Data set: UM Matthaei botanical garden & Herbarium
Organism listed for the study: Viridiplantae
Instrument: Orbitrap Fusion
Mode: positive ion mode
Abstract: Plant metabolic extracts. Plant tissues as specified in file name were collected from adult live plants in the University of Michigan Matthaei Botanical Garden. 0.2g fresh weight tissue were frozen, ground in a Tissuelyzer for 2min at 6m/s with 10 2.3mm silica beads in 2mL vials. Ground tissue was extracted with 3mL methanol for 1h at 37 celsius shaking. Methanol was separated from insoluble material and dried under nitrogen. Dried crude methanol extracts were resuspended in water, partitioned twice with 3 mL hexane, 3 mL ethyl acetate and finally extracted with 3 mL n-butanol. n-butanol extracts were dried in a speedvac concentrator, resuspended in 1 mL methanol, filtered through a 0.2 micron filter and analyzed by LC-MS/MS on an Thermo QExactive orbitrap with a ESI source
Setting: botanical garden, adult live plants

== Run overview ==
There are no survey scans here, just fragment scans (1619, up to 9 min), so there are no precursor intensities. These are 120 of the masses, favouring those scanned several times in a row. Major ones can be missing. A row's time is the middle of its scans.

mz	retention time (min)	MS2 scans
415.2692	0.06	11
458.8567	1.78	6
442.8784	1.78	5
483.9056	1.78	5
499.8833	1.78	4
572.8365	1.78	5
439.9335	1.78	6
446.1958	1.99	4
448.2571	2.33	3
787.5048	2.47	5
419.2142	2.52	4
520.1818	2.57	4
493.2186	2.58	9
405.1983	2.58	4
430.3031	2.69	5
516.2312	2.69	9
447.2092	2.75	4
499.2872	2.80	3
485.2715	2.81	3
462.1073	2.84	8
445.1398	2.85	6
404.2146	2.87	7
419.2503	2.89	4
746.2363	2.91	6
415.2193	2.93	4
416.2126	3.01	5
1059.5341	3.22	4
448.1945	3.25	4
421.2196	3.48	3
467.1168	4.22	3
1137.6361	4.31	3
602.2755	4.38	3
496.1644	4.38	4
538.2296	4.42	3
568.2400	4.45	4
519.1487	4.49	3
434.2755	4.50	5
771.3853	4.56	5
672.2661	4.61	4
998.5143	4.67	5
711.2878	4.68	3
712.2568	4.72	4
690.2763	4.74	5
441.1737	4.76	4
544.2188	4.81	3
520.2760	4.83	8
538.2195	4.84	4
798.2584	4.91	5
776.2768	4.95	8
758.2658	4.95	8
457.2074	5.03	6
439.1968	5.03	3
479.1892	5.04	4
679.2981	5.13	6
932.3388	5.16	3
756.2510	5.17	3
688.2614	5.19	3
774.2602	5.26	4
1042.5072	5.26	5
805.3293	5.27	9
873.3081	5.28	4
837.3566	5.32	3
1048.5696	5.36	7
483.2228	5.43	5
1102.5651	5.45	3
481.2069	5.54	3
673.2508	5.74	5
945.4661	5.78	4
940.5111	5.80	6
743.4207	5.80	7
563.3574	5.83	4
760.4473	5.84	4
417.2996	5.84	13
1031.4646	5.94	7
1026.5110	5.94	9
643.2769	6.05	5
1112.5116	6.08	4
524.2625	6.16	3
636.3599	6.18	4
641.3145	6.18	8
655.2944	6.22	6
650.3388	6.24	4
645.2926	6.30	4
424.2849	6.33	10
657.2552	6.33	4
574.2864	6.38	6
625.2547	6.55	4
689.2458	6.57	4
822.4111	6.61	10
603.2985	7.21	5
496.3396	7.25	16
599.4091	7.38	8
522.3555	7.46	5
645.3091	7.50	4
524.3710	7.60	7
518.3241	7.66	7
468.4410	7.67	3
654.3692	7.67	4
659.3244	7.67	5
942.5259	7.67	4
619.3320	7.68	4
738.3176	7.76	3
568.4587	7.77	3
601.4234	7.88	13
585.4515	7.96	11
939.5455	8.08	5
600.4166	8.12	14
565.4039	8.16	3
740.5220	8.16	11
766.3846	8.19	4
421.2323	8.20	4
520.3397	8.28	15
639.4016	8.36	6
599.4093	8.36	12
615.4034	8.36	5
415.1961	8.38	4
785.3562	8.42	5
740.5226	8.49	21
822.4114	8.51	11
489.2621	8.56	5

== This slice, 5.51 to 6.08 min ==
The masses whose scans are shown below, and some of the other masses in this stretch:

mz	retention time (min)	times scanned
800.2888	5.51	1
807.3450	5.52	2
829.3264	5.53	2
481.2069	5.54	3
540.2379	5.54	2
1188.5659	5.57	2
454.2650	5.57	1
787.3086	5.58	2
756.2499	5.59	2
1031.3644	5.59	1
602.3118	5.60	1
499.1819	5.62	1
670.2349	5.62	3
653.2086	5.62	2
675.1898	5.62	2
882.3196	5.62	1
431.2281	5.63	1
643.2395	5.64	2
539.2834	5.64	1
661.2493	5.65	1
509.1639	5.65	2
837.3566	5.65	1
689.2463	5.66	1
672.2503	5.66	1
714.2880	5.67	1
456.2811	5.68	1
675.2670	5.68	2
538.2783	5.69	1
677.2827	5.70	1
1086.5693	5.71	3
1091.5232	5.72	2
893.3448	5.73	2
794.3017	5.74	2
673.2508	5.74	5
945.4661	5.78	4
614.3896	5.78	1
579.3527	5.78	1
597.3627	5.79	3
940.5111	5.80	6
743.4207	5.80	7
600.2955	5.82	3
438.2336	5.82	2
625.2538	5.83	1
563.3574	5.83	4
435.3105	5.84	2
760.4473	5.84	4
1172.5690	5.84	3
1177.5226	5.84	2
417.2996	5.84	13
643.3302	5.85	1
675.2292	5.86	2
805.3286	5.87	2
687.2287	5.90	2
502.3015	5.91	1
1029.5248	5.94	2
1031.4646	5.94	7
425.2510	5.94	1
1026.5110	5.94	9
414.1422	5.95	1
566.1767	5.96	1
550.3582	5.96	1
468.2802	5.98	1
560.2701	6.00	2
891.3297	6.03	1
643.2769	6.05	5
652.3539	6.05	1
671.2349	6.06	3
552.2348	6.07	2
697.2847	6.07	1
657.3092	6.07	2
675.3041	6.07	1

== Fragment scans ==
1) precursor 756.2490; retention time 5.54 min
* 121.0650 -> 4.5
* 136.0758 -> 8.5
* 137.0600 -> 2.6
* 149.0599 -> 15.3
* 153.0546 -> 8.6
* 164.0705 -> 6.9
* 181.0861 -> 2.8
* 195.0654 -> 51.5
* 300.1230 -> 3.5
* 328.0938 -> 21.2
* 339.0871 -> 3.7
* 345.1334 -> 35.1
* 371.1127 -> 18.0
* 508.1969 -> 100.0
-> Ion C37H42NO16+, likely [M+H]+ of C37H41NO16; structure open. Confidence 0.75.
Annotated peaks:
- 121.0650 = C8H9O+
- 136.0758 = C8H10NO+
- 149.0599 = C9H9O2+
- 153.0546 = C8H9O3+
- 164.0705 = C9H10NO2+
- 195.0654 = C10H11O4+
- 328.0938 = C18H16O6+•
- 345.1334 = C19H21O6+
- 371.1127 = C20H19O7+
- 508.1969 = C28H30NO8+

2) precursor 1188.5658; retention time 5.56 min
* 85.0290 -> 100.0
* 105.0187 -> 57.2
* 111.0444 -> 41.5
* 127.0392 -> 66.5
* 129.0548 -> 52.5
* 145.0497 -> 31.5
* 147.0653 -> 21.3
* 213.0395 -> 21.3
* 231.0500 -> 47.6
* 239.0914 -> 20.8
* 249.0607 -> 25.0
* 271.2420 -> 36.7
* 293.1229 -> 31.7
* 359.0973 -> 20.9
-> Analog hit: Capsianoside ii | C=CC(C)(CCC=C(C)CCC=C(C)CCC=C(C)COC1OC(C)C(O)C(OC2OC(COC3OC(C)C(O)C(O)C3O)C(O)C(O)C2O)C1O)OC1OC(CO)C(O)C(O)C1OC1OC(CO)C(O)C(O)C1O | [M+NH4]+ | delta +86.0004 | +C3H2O3. Formula C53H86O28, [M+NH4]+. Treat the relationship as a lead only.
Annotated peaks:
- 85.0290 = C4H5O2+
- 111.0444 = C6H7O2+
- 127.0392 = C6H7O3+
- 129.0548 = C6H9O3+
- 145.0497 = C6H9O4+
- 147.0653 = C6H11O4+
- 213.0395 = C9H9O6+
- 231.0500 = C9H11O7+
- 239.0914 = C12H15O5+
- 249.0607 = C9H13O8+
- 271.2420 = C20H31+
- 293.1229 = C12H21O8+
- 359.0973 = C15H19O10+

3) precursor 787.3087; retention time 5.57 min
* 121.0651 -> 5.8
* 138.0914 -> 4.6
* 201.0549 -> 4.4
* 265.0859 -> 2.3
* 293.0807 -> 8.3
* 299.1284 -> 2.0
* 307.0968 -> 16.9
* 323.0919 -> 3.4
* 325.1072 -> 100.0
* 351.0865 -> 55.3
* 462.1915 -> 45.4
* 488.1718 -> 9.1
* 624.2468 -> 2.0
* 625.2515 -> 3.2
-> Ion C42H47N2O13+, likely [M+H]+ of C42H46N2O13; structure open. Confidence 1.00.
Annotated peaks:
- 121.0651 = C8H9O+
- 138.0914 = C8H12NO+
- 201.0549 = C12H9O3+
- 293.0807 = C18H13O4+
- 307.0968 = C19H15O4+
- 325.1072 = C19H17O5+
- 351.0865 = C20H15O6+
- 462.1915 = C27H28NO6+
- 488.1718 = C28H26NO7+

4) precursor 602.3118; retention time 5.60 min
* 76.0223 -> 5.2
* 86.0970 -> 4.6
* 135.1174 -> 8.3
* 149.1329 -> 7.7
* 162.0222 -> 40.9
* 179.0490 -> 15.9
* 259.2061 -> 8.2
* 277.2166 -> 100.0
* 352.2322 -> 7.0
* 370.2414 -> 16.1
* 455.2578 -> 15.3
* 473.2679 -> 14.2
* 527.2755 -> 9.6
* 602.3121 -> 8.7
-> Tentative composition C28H48N3O9S+. This spectrum alone may not be enough to confirm it. Confidence 0.59.
Annotated peaks:
- 76.0223 = C2H6NS+
- 86.0970 = C5H12N+
- 135.1174 = C10H15+
- 149.1329 = C11H17+
- 162.0222 = C5H8NO3S+
- 259.2061 = C18H27O+
- 277.2166 = C18H29O2+
- 370.2414 = C20H36NO3S+
- 455.2578 = C23H39N2O5S+
- 473.2679 = C23H41N2O6S+
- 602.3121 = C28H48N3O9S+ precursor

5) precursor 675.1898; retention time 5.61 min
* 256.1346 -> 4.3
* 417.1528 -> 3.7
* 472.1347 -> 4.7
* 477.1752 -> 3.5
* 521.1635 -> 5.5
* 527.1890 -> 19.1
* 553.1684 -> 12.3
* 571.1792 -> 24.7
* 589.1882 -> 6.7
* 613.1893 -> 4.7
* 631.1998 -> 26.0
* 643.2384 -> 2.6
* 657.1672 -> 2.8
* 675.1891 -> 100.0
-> Ion C30H36NaO16+, likely [M+Na]+ of C30H36O16; structure open. Confidence 0.94.
Annotated peaks:
- 417.1528 = C20H26NaO8+
- 472.1347 = C22H25NaO10+•
- 521.1635 = C23H30NaO12+
- 527.1890 = C26H32NaO10+
- 553.1684 = C27H30NaO11+
- 571.1792 = C27H32NaO12+
- 589.1882 = C27H34NaO13+ loss of C3H2O3
- 613.1893 = C29H34NaO13+ loss of CH2O3
- 631.1998 = C29H36NaO14+ loss of CO2
- 675.1891 = C30H36NaO16+ precursor

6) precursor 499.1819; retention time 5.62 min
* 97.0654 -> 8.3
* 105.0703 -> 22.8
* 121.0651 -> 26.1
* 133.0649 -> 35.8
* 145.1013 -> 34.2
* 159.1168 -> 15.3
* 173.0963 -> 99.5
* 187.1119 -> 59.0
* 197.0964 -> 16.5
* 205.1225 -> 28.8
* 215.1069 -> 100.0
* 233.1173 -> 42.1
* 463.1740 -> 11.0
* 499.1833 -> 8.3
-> Tentative composition C23H31O12+. Confidence 0.81.
Annotated peaks:
- 97.0654 = C6H9O+
- 105.0703 = C8H9+
- 121.0651 = C8H9O+
- 133.0649 = C9H9O+
- 145.1013 = C11H13+
- 159.1168 = C12H15+
- 173.0963 = C12H13O+
- 187.1119 = C13H15O+
- 197.0964 = C14H13O+
- 205.1225 = C13H17O2+
- 215.1069 = C14H15O2+
- 233.1173 = C14H17O3+
- 499.1833 = C23H31O12+ precursor

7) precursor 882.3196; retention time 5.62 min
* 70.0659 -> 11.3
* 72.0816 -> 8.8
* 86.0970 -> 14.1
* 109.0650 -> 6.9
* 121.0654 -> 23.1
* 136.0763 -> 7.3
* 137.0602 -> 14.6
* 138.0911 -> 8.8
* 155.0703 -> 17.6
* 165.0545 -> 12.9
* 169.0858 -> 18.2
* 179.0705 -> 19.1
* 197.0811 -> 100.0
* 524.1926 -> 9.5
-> Tentative composition C44H52NO18+. Another ion of the same compound would help confirm this. Confidence 0.73.
Annotated peaks:
- 70.0659 = C4H8N+
- 72.0816 = C4H10N+
- 86.0970 = C5H12N+
- 109.0650 = C7H9O+
- 121.0654 = C8H9O+
- 136.0763 = C8H10NO+
- 137.0602 = C8H9O2+
- 138.0911 = C8H12NO+
- 155.0703 = C8H11O3+
- 165.0545 = C9H9O3+
- 169.0858 = C9H13O3+
- 179.0705 = C10H11O3+
- 197.0811 = C10H13O4+
- 524.1926 = C28H30NO9+

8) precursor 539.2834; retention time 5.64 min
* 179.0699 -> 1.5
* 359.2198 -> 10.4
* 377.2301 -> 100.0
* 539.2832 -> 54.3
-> The ion is C26H44NaO10+. Confidence 0.99.
Annotated peaks:
- 359.2198 = C20H32NaO4+
- 377.2301 = C20H34NaO5+
- 539.2832 = C26H44NaO10+ precursor

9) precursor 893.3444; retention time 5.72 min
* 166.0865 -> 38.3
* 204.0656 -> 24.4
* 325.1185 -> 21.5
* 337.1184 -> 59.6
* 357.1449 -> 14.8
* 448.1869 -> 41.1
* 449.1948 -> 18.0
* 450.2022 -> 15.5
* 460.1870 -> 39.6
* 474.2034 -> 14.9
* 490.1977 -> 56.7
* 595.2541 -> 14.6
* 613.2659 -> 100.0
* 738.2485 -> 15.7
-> Ion C44H53N4O16+, likely [M+H]+ of C44H52N4O16; structure open. Confidence 0.97. Class: Tetrapyrroles and derivatives.
Structure candidates for C44H52N4O16 [M+H]+, most likely first:
- C=CC1=C(C)C(Cc2[nH]c(C3c4[nH]c(Cc5[nH]c(C=O)c(C)c5CCOC5OC(COC(=O)CC(=O)O)C(O)C(O)C5O)c(C)c4C(=O)C3C(=O)OC)c(CCC(=O)O)c2C)NC1=O (in silico): 0.17
- other: 0.83
Annotated peaks:
- 166.0865 = C9H12NO2+
- 204.0656 = C11H10NO3+
- 325.1185 = C18H17N2O4+
- 337.1184 = C19H17N2O4+
- 357.1449 = C19H21N2O5+
- 448.1869 = C25H26N3O5+
- 450.2022 = C25H28N3O5+
- 460.1870 = C26H26N3O5+
- 474.2034 = C27H28N3O5+
- 490.1977 = C27H28N3O6+
- 738.2485 = C36H40N3O14+

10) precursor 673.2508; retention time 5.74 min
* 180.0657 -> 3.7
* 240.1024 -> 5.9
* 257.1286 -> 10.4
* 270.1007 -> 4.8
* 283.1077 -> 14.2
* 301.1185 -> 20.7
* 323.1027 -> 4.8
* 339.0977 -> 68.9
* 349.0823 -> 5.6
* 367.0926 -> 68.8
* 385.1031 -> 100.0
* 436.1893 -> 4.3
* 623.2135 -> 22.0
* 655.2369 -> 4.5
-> Ion C35H37N4O10+, likely [M+H]+ of C35H36N4O10; structure open. Confidence 0.94. Class: Tetrapyrroles and derivatives.
Annotated peaks:
- 240.1024 = C15H14NO2+
- 257.1286 = C15H17N2O2+
- 283.1077 = C16H15N2O3+
- 301.1185 = C16H17N2O4+
- 323.1027 = C18H15N2O4+
- 339.0977 = C18H15N2O5+
- 349.0823 = C19H13N2O5+
- 367.0926 = C19H15N2O6+
- 385.1031 = C19H17N2O7+
- 623.2135 = C34H31N4O8+

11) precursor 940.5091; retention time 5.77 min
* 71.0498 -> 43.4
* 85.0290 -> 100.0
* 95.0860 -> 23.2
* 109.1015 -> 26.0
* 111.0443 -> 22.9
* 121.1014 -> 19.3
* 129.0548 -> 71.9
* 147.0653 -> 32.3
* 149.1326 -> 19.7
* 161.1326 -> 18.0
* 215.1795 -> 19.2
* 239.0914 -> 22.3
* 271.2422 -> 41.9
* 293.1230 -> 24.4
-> Hexsose-deoxyHexose + Hexsose-deoxyHexose + C20H32, C=CC(C)(CCC=C(C)CCC=C(C)CCC=C(C)COC1OC(COC2OC(C)C(O)C(O)C2O)C(O)C(O)C1O)OC1OC(CO)C(OC2OC(C)C(O)C(O)C2O)C(O)C1O or a close isomer (C44H74O20, [M+NH4]+). Confidence 0.96. Class: Prenol lipids.
Annotated peaks:
- 71.0498 = C4H7O+
- 85.0290 = C4H5O2+
- 95.0860 = C7H11+
- 109.1015 = C8H13+
- 111.0443 = C6H7O2+
- 121.1014 = C9H13+
- 129.0548 = C6H9O3+
- 147.0653 = C6H11O4+
- 149.1326 = C11H17+
- 161.1326 = C12H17+
- 215.1795 = C16H23+
- 239.0914 = C12H15O5+
- 271.2422 = C20H31+
- 293.1230 = C12H21O8+

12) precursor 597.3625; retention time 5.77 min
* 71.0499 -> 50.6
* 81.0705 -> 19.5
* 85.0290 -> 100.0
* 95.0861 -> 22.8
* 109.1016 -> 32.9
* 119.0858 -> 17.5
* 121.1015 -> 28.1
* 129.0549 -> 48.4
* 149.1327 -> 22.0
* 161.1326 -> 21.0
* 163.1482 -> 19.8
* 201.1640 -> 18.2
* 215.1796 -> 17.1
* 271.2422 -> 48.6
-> The ion is C32H53O10+. Confidence 1.00.
Annotated peaks:
- 71.0499 = C4H7O+
- 81.0705 = C6H9+
- 85.0290 = C4H5O2+
- 95.0861 = C7H11+
- 109.1016 = C8H13+
- 119.0858 = C9H11+
- 121.1015 = C9H13+
- 129.0549 = C6H9O3+
- 149.1327 = C11H17+
- 161.1326 = C12H17+
- 163.1482 = C12H19+
- 201.1640 = C15H21+
- 215.1796 = C16H23+
- 271.2422 = C20H31+

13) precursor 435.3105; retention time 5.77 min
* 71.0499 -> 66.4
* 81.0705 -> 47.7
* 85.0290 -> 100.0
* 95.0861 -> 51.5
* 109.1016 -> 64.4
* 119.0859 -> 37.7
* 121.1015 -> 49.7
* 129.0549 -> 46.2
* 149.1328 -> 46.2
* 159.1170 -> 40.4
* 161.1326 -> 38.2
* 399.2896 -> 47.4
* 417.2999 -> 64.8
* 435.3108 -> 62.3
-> The ion is C26H43O5+. Confidence 0.98.
Annotated peaks:
- 71.0499 = C4H7O+
- 81.0705 = C6H9+
- 85.0290 = C4H5O2+
- 95.0861 = C7H11+
- 109.1016 = C8H13+
- 119.0859 = C9H11+
- 121.1015 = C9H13+
- 129.0549 = C6H9O3+
- 149.1328 = C11H17+
- 159.1170 = C12H15+
- 161.1326 = C12H17+
- 399.2896 = C26H39O3+ loss of 2 H2O
- 417.2999 = C26H41O4+ loss of H2O
- 435.3108 = C26H43O5+ precursor

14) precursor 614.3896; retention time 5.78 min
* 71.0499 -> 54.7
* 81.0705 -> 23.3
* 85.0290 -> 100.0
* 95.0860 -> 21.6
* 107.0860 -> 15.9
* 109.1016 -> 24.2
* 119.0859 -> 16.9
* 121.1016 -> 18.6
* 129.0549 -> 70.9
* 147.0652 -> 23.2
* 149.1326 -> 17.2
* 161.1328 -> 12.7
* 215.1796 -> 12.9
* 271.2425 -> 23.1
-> Ion C32H56NO10+, likely [M+NH4]+ of C32H52O10; structure open. Confidence 1.00.
Annotated peaks:
- 71.0499 = C4H7O+
- 81.0705 = C6H9+
- 85.0290 = C4H5O2+
- 95.0860 = C7H11+
- 107.0860 = C8H11+
- 109.1016 = C8H13+
- 119.0859 = C9H11+
- 121.1016 = C9H13+
- 129.0549 = C6H9O3+
- 147.0652 = C6H11O4+
- 149.1326 = C11H17+
- 161.1328 = C12H17+
- 215.1796 = C16H23+
- 271.2425 = C20H31+

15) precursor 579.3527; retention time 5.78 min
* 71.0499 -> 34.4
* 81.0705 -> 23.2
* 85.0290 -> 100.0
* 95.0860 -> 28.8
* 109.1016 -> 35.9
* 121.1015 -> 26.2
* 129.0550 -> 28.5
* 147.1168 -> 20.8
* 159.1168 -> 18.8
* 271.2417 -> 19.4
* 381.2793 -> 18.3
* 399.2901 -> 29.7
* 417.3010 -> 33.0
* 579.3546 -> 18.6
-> Appears at about the same time as scan 14, and the two masses fit one molecule, C32H52O10, as [M+NH4]+ there and [M+H-H2O]+ here. That would make the ion C32H51O9+.
Annotated peaks:
- 71.0499 = C4H7O+
- 81.0705 = C6H9+
- 85.0290 = C4H5O2+
- 95.0860 = C7H11+
- 109.1016 = C8H13+
- 121.1015 = C9H13+
- 129.0550 = C6H9O3+
- 147.1168 = C11H15+
- 159.1168 = C12H15+
- 271.2417 = C20H31+
- 381.2793 = C26H37O2+
- 399.2901 = C26H39O3+
- 417.3010 = C26H41O4+
- 579.3546 = C32H51O9+ precursor

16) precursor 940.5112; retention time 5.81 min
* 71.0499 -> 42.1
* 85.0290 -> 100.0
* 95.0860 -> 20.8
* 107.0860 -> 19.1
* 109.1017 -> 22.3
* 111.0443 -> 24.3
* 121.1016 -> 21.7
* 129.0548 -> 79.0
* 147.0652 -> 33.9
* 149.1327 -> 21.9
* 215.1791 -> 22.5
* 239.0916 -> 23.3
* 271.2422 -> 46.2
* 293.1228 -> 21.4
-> Hexsose-deoxyHexose + Hexsose-deoxyHexose + C20H32, C=CC(C)(CCC=C(C)CCC=C(C)CCC=C(C)COC1OC(COC2OC(C)C(O)C(O)C2O)C(O)C(O)C1O)OC1OC(CO)C(OC2OC(C)C(O)C(O)C2O)C(O)C1O or a close isomer (C44H74O20, [M+NH4]+). Confidence 0.96. Class: Prenol lipids.
Annotated peaks:
- 71.0499 = C4H7O+
- 85.0290 = C4H5O2+
- 95.0860 = C7H11+
- 107.0860 = C8H11+
- 109.1017 = C8H13+
- 111.0443 = C6H7O2+
- 121.1016 = C9H13+
- 129.0548 = C6H9O3+
- 147.0652 = C6H11O4+
- 149.1327 = C11H17+
- 215.1791 = C16H23+
- 239.0916 = C12H15O5+
- 271.2422 = C20H31+
- 293.1228 = C12H21O8+

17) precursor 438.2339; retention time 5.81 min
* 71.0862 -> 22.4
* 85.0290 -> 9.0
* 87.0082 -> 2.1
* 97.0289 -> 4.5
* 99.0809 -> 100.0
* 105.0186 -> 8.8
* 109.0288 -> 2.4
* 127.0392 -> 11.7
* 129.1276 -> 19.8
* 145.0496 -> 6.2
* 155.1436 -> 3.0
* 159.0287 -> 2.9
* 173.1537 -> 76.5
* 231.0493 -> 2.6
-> Ion C19H36NO10+, likely [M+NH4]+ of C19H32O10; structure open. Confidence 0.98.
Annotated peaks:
- 71.0862 = C5H11+
- 85.0290 = C4H5O2+
- 97.0289 = C5H5O2+
- 99.0809 = C6H11O+
- 105.0186 = C3H5O4+
- 127.0392 = C6H7O3+
- 129.1276 = C8H17O+
- 145.0496 = C6H9O4+
- 173.1537 = C10H21O2+

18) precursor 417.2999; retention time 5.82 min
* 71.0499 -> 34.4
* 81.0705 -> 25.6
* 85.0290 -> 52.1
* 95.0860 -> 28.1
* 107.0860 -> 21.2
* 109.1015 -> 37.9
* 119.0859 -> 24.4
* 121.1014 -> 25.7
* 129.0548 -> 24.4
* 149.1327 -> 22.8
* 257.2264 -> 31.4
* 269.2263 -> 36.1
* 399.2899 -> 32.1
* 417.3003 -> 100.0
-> The ion is C26H41O4+. Confidence 0.99.
Annotated peaks:
- 71.0499 = C4H7O+
- 81.0705 = C6H9+
- 85.0290 = C4H5O2+
- 95.0860 = C7H11+
- 107.0860 = C8H11+
- 109.1015 = C8H13+
- 119.0859 = C9H11+
- 121.1014 = C9H13+
- 129.0548 = C6H9O3+
- 149.1327 = C11H17+
- 257.2264 = C19H29+
- 269.2263 = C20H29+
- 399.2899 = C26H39O3+ loss of H2O
- 417.3003 = C26H41O4+ precursor

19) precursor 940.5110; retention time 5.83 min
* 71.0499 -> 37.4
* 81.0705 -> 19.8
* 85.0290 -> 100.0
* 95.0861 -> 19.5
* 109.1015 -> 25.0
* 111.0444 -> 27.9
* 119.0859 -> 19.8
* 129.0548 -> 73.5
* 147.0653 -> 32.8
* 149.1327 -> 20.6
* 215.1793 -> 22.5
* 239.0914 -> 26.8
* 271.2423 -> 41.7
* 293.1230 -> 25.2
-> Hexsose-deoxyHexose + Hexsose-deoxyHexose + C20H32, C=CC(C)(CCC=C(C)CCC=C(C)CCC=C(C)COC1OC(COC2OC(C)C(O)C(O)C2O)C(O)C(O)C1O)OC1OC(CO)C(OC2OC(C)C(O)C(O)C2O)C(O)C1O or a close isomer (C44H74O20, [M+NH4]+). Confidence 0.96. Class: Prenol lipids.
Annotated peaks:
- 71.0499 = C4H7O+
- 81.0705 = C6H9+
- 85.0290 = C4H5O2+
- 95.0861 = C7H11+
- 109.1015 = C8H13+
- 111.0444 = C6H7O2+
- 119.0859 = C9H11+
- 129.0548 = C6H9O3+
- 147.0653 = C6H11O4+
- 149.1327 = C11H17+
- 215.1793 = C16H23+
- 239.0914 = C12H15O5+
- 271.2423 = C20H31+
- 293.1230 = C12H21O8+

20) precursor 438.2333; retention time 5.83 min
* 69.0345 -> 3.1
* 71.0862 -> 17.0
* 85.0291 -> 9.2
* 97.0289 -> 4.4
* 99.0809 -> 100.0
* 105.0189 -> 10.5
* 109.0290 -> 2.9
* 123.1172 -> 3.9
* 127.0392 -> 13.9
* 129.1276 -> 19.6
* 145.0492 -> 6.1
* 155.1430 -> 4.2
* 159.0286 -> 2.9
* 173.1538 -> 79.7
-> Ion C19H36NO10+, likely [M+NH4]+ of C19H32O10; structure open. Confidence 0.98.
Annotated peaks:
- 71.0862 = C5H11+
- 85.0291 = C4H5O2+
- 97.0289 = C5H5O2+
- 99.0809 = C6H11O+
- 105.0189 = C3H5O4+
- 127.0392 = C6H7O3+
- 129.1276 = C8H17O+
- 145.0492 = C6H9O4+
- 155.1430 = C10H19O+
- 173.1538 = C10H21O2+

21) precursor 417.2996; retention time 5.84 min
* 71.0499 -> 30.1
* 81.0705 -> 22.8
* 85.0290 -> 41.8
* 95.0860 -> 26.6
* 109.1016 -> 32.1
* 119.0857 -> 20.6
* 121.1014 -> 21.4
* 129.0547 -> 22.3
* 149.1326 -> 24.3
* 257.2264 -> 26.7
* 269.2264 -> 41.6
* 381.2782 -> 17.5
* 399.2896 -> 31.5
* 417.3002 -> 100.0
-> The ion is C26H41O4+. Confidence 0.99.
Annotated peaks:
- 71.0499 = C4H7O+
- 81.0705 = C6H9+
- 85.0290 = C4H5O2+
- 95.0860 = C7H11+
- 109.1016 = C8H13+
- 119.0857 = C9H11+
- 121.1014 = C9H13+
- 129.0547 = C6H9O3+
- 149.1326 = C11H17+
- 257.2264 = C19H29+
- 269.2264 = C20H29+
- 381.2782 = C26H37O2+ loss of 2 H2O
- 399.2896 = C26H39O3+ loss of H2O
- 417.3002 = C26H41O4+ precursor

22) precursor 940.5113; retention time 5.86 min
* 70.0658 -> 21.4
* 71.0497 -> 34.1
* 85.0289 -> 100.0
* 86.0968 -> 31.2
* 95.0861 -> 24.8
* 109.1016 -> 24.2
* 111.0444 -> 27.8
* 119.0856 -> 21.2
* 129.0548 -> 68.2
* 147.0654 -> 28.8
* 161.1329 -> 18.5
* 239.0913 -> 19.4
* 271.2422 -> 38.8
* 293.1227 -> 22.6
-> The ion is C44H78NO20+. Confidence 1.00.
Annotated peaks:
- 71.0497 = C4H7O+
- 85.0289 = C4H5O2+
- 95.0861 = C7H11+
- 109.1016 = C8H13+
- 111.0444 = C6H7O2+
- 119.0856 = C9H11+
- 129.0548 = C6H9O3+
- 147.0654 = C6H11O4+
- 161.1329 = C12H17+
- 239.0913 = C12H15O5+
- 271.2422 = C20H31+
- 293.1227 = C12H21O8+

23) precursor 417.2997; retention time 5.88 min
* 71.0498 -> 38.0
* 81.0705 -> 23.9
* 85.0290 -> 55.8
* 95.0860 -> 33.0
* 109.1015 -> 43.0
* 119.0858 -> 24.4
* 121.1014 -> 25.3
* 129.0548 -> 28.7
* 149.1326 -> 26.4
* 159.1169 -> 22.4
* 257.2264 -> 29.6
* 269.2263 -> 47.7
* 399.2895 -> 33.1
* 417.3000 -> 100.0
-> The ion is C26H41O4+. Confidence 0.99.
Annotated peaks:
- 71.0498 = C4H7O+
- 81.0705 = C6H9+
- 85.0290 = C4H5O2+
- 95.0860 = C7H11+
- 109.1015 = C8H13+
- 119.0858 = C9H11+
- 121.1014 = C9H13+
- 129.0548 = C6H9O3+
- 149.1326 = C11H17+
- 159.1169 = C12H15+
- 257.2264 = C19H29+
- 269.2263 = C20H29+
- 399.2895 = C26H39O3+ loss of H2O
- 417.3000 = C26H41O4+ precursor

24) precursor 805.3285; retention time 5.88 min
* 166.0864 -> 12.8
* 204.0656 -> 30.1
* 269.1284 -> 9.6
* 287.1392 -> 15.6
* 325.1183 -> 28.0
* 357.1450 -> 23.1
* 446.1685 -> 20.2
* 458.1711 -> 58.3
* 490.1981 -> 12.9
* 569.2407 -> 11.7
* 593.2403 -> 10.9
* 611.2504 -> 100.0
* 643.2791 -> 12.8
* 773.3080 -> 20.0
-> Tentative: Ep-PxB-5 (C41H48N4O13, [M+H]+), C(=C1NC(=O)C(C=C)=C1C)c1[nH]c(C2c3[nH]c(Cc4[nH]c(C=O)c(C)c4CCOC4OC(CO)C(O)C(O)C4O)c(C)c3C(=O)C2C(=O)OC)c(CCC(=O)O)c1C, or a close isomer.
Annotated peaks:
- 166.0864 = C9H12NO2+
- 204.0656 = C11H10NO3+
- 269.1284 = C16H17N2O2+
- 287.1392 = C16H19N2O3+
- 325.1183 = C18H17N2O4+
- 357.1450 = C19H21N2O5+
- 446.1685 = C22H26N2O8+•
- 458.1711 = C26H24N3O5+
- 490.1981 = C27H28N3O6+
- 643.2791 = C35H39N4O8+

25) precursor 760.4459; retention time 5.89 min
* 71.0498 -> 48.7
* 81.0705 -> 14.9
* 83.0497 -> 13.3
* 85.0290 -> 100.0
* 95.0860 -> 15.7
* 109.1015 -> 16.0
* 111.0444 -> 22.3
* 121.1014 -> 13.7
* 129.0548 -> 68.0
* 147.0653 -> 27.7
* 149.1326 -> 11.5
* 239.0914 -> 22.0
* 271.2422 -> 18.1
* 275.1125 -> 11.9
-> Ion C38H66NO14+, likely [M+NH4]+ of C38H62O14; structure open. Confidence 1.00.
Annotated peaks:
- 71.0498 = C4H7O+
- 81.0705 = C6H9+
- 83.0497 = C5H7O+
- 85.0290 = C4H5O2+
- 95.0860 = C7H11+
- 109.1015 = C8H13+
- 111.0444 = C6H7O2+
- 121.1014 = C9H13+
- 129.0548 = C6H9O3+
- 147.0653 = C6H11O4+
- 149.1326 = C11H17+
- 239.0914 = C12H15O5+
- 271.2422 = C20H31+
- 275.1125 = C12H19O7+

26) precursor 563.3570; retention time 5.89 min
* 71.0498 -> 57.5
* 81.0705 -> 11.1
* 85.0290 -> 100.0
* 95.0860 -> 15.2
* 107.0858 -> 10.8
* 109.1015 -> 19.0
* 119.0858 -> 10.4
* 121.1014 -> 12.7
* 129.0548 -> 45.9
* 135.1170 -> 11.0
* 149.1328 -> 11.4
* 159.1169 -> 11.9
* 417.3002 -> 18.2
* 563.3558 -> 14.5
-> The ion is C32H51O8+. Confidence 0.97.
Annotated peaks:
- 71.0498 = C4H7O+
- 81.0705 = C6H9+
- 85.0290 = C4H5O2+
- 95.0860 = C7H11+
- 107.0858 = C8H11+
- 109.1015 = C8H13+
- 119.0858 = C9H11+
- 121.1014 = C9H13+
- 129.0548 = C6H9O3+
- 135.1170 = C10H15+
- 149.1328 = C11H17+
- 159.1169 = C12H15+
- 417.3002 = C26H41O4+
- 563.3558 = C32H51O8+ precursor

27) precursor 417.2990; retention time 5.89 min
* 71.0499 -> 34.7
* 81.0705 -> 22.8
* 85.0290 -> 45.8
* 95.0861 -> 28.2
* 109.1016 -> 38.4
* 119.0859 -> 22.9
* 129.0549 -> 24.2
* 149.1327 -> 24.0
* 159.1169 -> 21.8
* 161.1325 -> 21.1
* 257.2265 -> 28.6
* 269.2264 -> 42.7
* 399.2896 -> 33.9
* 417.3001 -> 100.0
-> The ion is C26H41O4+. Confidence 0.99.
Annotated peaks:
- 71.0499 = C4H7O+
- 81.0705 = C6H9+
- 85.0290 = C4H5O2+
- 95.0861 = C7H11+
- 109.1016 = C8H13+
- 119.0859 = C9H11+
- 129.0549 = C6H9O3+
- 149.1327 = C11H17+
- 159.1169 = C12H15+
- 161.1325 = C12H17+
- 257.2265 = C19H29+
- 269.2264 = C20H29+
- 399.2896 = C26H39O3+ loss of H2O
- 417.3001 = C26H41O4+ precursor

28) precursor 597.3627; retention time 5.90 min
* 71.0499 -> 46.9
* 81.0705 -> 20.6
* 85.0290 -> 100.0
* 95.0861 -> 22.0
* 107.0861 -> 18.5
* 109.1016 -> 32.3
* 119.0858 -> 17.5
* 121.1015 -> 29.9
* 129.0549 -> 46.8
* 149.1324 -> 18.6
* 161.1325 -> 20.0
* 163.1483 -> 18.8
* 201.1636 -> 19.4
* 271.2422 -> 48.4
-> Appears at about the same time as scan 14, and together they fit one molecule, C32H52O10, as [M+NH4]+ there and [M+H]+ here. The ion is then C32H53O10+.
Annotated peaks:
- 71.0499 = C4H7O+
- 81.0705 = C6H9+
- 85.0290 = C4H5O2+
- 95.0861 = C7H11+
- 107.0861 = C8H11+
- 109.1016 = C8H13+
- 119.0858 = C9H11+
- 121.1015 = C9H13+
- 129.0549 = C6H9O3+
- 149.1324 = C11H17+
- 161.1325 = C12H17+
- 163.1483 = C12H19+
- 201.1636 = C15H21+
- 271.2422 = C20H31+

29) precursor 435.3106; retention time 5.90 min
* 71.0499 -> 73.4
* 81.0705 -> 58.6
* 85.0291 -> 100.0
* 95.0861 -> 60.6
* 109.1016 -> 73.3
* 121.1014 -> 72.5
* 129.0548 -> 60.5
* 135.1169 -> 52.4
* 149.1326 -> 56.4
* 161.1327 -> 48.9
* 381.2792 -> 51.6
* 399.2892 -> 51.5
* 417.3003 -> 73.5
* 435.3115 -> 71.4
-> The ion is C26H43O5+. Confidence 0.98.
Annotated peaks:
- 71.0499 = C4H7O+
- 81.0705 = C6H9+
- 85.0291 = C4H5O2+
- 95.0861 = C7H11+
- 109.1016 = C8H13+
- 121.1014 = C9H13+
- 129.0548 = C6H9O3+
- 135.1169 = C10H15+
- 149.1326 = C11H17+
- 161.1327 = C12H17+
- 381.2792 = C26H37O2+ loss of 3 H2O
- 399.2892 = C26H39O3+ loss of 2 H2O
- 417.3003 = C26H41O4+ loss of H2O
- 435.3115 = C26H43O5+ precursor

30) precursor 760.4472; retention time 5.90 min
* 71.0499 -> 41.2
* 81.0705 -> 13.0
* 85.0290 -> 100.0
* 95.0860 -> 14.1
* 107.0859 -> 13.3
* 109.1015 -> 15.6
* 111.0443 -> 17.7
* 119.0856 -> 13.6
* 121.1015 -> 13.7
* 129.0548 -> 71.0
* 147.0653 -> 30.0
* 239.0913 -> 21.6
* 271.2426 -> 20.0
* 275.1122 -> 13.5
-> Ion C38H66NO14+, likely [M+NH4]+ of C38H62O14; structure open. Confidence 1.00.
Annotated peaks:
- 71.0499 = C4H7O+
- 81.0705 = C6H9+
- 85.0290 = C4H5O2+
- 95.0860 = C7H11+
- 107.0859 = C8H11+
- 109.1015 = C8H13+
- 111.0443 = C6H7O2+
- 119.0856 = C9H11+
- 121.1015 = C9H13+
- 129.0548 = C6H9O3+
- 147.0653 = C6H11O4+
- 239.0913 = C12H15O5+
- 271.2426 = C20H31+
- 275.1122 = C12H19O7+

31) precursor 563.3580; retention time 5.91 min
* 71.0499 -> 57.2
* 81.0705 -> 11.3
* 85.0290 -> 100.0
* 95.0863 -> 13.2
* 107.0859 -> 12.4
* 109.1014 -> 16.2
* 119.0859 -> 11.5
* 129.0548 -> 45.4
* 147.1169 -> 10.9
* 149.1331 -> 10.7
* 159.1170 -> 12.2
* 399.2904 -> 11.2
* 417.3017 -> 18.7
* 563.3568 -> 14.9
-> The ion is C32H51O8+. Confidence 0.97.
Annotated peaks:
- 71.0499 = C4H7O+
- 81.0705 = C6H9+
- 85.0290 = C4H5O2+
- 95.0863 = C7H11+
- 107.0859 = C8H11+
- 109.1014 = C8H13+
- 119.0859 = C9H11+
- 129.0548 = C6H9O3+
- 147.1169 = C11H15+
- 149.1331 = C11H17+
- 159.1170 = C12H15+
- 399.2904 = C26H39O3+
- 417.3017 = C26H41O4+
- 563.3568 = C32H51O8+ precursor

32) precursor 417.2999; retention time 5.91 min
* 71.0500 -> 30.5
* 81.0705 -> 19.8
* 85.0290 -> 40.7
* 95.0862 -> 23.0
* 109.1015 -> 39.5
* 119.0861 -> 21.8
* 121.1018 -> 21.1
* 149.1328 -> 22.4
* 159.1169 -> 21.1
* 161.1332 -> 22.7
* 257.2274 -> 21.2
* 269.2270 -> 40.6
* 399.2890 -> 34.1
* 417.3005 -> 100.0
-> The ion is C26H41O4+. Confidence 0.99.
Annotated peaks:
- 71.0500 = C4H7O+
- 81.0705 = C6H9+
- 85.0290 = C4H5O2+
- 95.0862 = C7H11+
- 109.1015 = C8H13+
- 119.0861 = C9H11+
- 121.1018 = C9H13+
- 149.1328 = C11H17+
- 159.1169 = C12H15+
- 161.1332 = C12H17+
- 257.2274 = C19H29+
- 269.2270 = C20H29+
- 399.2890 = C26H39O3+ loss of H2O
- 417.3005 = C26H41O4+ precursor

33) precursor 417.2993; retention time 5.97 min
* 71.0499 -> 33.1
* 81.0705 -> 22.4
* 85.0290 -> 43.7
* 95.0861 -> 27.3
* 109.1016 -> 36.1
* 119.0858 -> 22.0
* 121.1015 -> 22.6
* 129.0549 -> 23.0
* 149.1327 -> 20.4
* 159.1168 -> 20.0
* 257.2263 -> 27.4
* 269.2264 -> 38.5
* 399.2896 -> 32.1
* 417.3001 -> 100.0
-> The ion is C26H41O4+. Confidence 0.99.
Annotated peaks:
- 71.0499 = C4H7O+
- 81.0705 = C6H9+
- 85.0290 = C4H5O2+
- 95.0861 = C7H11+
- 109.1016 = C8H13+
- 119.0858 = C9H11+
- 121.1015 = C9H13+
- 129.0549 = C6H9O3+
- 149.1327 = C11H17+
- 159.1168 = C12H15+
- 257.2263 = C19H29+
- 269.2264 = C20H29+
- 399.2896 = C26H39O3+ loss of H2O
- 417.3001 = C26H41O4+ precursor

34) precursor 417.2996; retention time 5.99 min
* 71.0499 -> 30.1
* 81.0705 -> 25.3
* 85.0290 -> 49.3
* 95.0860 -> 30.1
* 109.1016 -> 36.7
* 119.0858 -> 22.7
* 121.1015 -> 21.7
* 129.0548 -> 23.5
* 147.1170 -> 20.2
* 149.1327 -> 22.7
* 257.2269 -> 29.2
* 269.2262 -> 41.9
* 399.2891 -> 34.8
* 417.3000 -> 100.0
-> The ion is C26H41O4+. Confidence 0.99.
Annotated peaks:
- 71.0499 = C4H7O+
- 81.0705 = C6H9+
- 85.0290 = C4H5O2+
- 95.0860 = C7H11+
- 109.1016 = C8H13+
- 119.0858 = C9H11+
- 121.1015 = C9H13+
- 129.0548 = C6H9O3+
- 147.1170 = C11H15+
- 149.1327 = C11H17+
- 257.2269 = C19H29+
- 269.2262 = C20H29+
- 399.2891 = C26H39O3+ loss of H2O
- 417.3000 = C26H41O4+ precursor

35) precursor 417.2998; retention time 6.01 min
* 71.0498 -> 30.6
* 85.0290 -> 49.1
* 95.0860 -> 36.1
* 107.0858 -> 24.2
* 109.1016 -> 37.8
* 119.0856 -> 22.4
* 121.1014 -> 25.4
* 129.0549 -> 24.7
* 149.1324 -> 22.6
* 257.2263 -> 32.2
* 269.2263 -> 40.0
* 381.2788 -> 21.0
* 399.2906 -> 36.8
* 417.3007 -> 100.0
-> The ion is C26H41O4+. Confidence 0.99.
Annotated peaks:
- 71.0498 = C4H7O+
- 85.0290 = C4H5O2+
- 95.0860 = C7H11+
- 107.0858 = C8H11+
- 109.1016 = C8H13+
- 119.0856 = C9H11+
- 121.1014 = C9H13+
- 129.0549 = C6H9O3+
- 149.1324 = C11H17+
- 257.2263 = C19H29+
- 269.2263 = C20H29+
- 381.2788 = C26H37O2+ loss of 2 H2O
- 399.2906 = C26H39O3+ loss of H2O
- 417.3007 = C26H41O4+ precursor

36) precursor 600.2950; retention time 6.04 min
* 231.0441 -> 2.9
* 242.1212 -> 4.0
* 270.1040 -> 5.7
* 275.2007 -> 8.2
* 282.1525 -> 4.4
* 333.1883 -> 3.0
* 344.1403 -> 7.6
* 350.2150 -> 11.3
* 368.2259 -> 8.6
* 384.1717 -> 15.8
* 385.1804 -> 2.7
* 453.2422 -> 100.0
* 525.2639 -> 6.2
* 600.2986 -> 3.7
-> Candidate ion formulas, none certain: C28H46N3O9S+, score 0.40. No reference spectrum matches.

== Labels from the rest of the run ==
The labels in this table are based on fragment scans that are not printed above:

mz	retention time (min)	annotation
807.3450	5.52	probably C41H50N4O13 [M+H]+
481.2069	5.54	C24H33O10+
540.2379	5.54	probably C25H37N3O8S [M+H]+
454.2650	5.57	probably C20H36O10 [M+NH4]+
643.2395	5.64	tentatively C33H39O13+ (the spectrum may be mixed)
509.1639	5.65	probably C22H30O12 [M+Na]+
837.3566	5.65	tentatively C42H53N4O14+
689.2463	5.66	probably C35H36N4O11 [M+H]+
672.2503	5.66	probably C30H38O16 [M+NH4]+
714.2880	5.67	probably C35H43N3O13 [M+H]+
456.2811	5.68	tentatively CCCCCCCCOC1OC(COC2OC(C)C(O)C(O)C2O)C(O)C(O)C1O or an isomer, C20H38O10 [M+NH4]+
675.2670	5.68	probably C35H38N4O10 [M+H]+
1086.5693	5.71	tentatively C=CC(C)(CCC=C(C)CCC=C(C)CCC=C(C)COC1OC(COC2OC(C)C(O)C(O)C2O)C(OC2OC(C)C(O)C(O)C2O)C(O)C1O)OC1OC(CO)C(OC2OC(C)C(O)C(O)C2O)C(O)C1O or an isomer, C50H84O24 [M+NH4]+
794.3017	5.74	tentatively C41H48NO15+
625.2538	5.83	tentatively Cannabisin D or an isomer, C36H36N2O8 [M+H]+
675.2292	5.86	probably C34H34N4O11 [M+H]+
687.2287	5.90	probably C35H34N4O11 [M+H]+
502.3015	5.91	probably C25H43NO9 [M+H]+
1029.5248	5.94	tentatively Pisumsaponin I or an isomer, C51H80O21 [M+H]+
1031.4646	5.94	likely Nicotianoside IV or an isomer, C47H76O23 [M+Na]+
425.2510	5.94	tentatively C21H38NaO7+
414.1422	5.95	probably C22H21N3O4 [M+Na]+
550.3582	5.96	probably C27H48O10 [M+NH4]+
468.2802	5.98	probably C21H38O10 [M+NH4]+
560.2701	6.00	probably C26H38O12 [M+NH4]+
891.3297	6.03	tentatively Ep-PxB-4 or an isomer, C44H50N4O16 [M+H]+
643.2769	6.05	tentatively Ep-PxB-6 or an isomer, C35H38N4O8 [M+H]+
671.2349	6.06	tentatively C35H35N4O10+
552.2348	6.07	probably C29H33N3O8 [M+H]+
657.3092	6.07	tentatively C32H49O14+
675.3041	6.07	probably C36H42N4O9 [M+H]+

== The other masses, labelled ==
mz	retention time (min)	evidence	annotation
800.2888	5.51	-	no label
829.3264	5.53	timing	probably [M+Na]+ of the molecule that gives 807.3450 (C41H50N4O13)
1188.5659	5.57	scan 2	probably C53H86O28 [M+NH4]+
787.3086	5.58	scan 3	probably C42H46N2O13 [M+H]+
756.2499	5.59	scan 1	probably C37H41NO16 [M+H]+
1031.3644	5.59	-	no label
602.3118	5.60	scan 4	tentatively C28H48N3O9S+
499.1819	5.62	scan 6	tentatively C23H31O12+
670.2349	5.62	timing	probably [M+NH4]+ of the molecule that gives 675.1898 (C30H36O16)
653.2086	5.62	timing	probably [M+H]+ of the molecule that gives 675.1898 (C30H36O16)
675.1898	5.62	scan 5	probably C30H36O16 [M+Na]+
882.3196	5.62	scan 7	tentatively C44H52NO18+
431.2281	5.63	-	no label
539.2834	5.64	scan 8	C26H44NaO10+
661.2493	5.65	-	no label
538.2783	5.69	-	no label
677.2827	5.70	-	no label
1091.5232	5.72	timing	probably [M+Na]+ of the molecule that gives 1086.5693 (C50H84O24)
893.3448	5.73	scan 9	probably C44H52N4O16 [M+H]+
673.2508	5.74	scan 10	probably C35H36N4O10 [M+H]+
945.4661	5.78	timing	probably [M+Na]+ of the molecule that gives 940.5111 (C44H74O20)
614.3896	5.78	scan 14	probably C32H52O10 [M+NH4]+
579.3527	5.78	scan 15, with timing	probably [M+H-H2O]+ of the molecule that gives 614.3896 (C32H52O10)
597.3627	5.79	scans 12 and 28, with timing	probably [M+H]+ of the molecule that gives 614.3896 (C32H52O10)
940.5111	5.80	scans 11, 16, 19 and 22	Hexsose-deoxyHexose + Hexsose-deoxyHexose + C20H32 or an isomer, C44H74O20 [M+NH4]+
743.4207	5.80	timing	probably [M+H]+ of the molecule that gives 760.4473 (C38H62O14)
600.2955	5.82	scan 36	no label
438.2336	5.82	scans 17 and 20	probably C19H32O10 [M+NH4]+
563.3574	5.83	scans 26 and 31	C32H51O8+
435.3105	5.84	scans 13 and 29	C26H43O5+
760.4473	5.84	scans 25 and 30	probably C38H62O14 [M+NH4]+
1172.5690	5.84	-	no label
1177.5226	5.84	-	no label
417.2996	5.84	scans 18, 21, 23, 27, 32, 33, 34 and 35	C26H41O4+
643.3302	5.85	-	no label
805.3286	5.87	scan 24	tentatively Ep-PxB-5 or an isomer, C41H48N4O13 [M+H]+
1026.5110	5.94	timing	probably [M+NH4]+ of the molecule that gives 1031.4646 (likely Nicotianoside IV or an isomer)
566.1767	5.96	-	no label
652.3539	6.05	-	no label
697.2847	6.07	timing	probably [M+Na]+ of the molecule that gives 675.3041 (C36H42N4O9)

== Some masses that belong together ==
- At 5.52 min, 2 masses probably come from one molecule, C41H50N4O13: 807.3450 [M+H]+ and 829.3264 [M+Na]+.
- At 5.62 min, 3 masses probably come from one molecule, C30H36O16: 675.1898 [M+Na]+, 653.2086 [M+H]+ and 670.2349 [M+NH4]+.
- At 5.71 min, 2 masses probably come from one molecule, tentatively C=CC(C)(CCC=C(C)CCC=C(C)CCC=C(C)COC1OC(COC2OC(C)C(O)C(O)C2O)C(OC2OC(C)C(O)C(O)C2O)C(O)C1O)OC1OC(CO)C(OC2OC(C)C(O)C(O)C2O)C(O)C1O or an isomer (C50H84O24): 1086.5693 [M+NH4]+ and 1091.5232 [M+Na]+.
- At 5.78 min, 3 masses probably come from one molecule, C32H52O10: 614.3896 [M+NH4]+, 597.3627 [M+H]+ and 579.3527 [M+H-H2O]+.
- At 5.80 min, 2 masses probably come from one molecule, Hexsose-deoxyHexose + Hexsose-deoxyHexose + C20H32 or an isomer (C44H74O20): 940.5111 [M+NH4]+ and 945.4661 [M+Na]+.
- At 5.84 min, 2 masses probably come from one molecule, C38H62O14: 760.4473 [M+NH4]+ and 743.4207 [M+H]+.
- At 5.94 min, 2 masses probably come from one molecule, likely Nicotianoside IV or an isomer (C47H76O23): 1031.4646 [M+Na]+ and 1026.5110 [M+NH4]+.
- At 6.07 min, 2 masses probably come from one molecule, C36H42N4O9: 675.3041 [M+H]+ and 697.2847 [M+Na]+.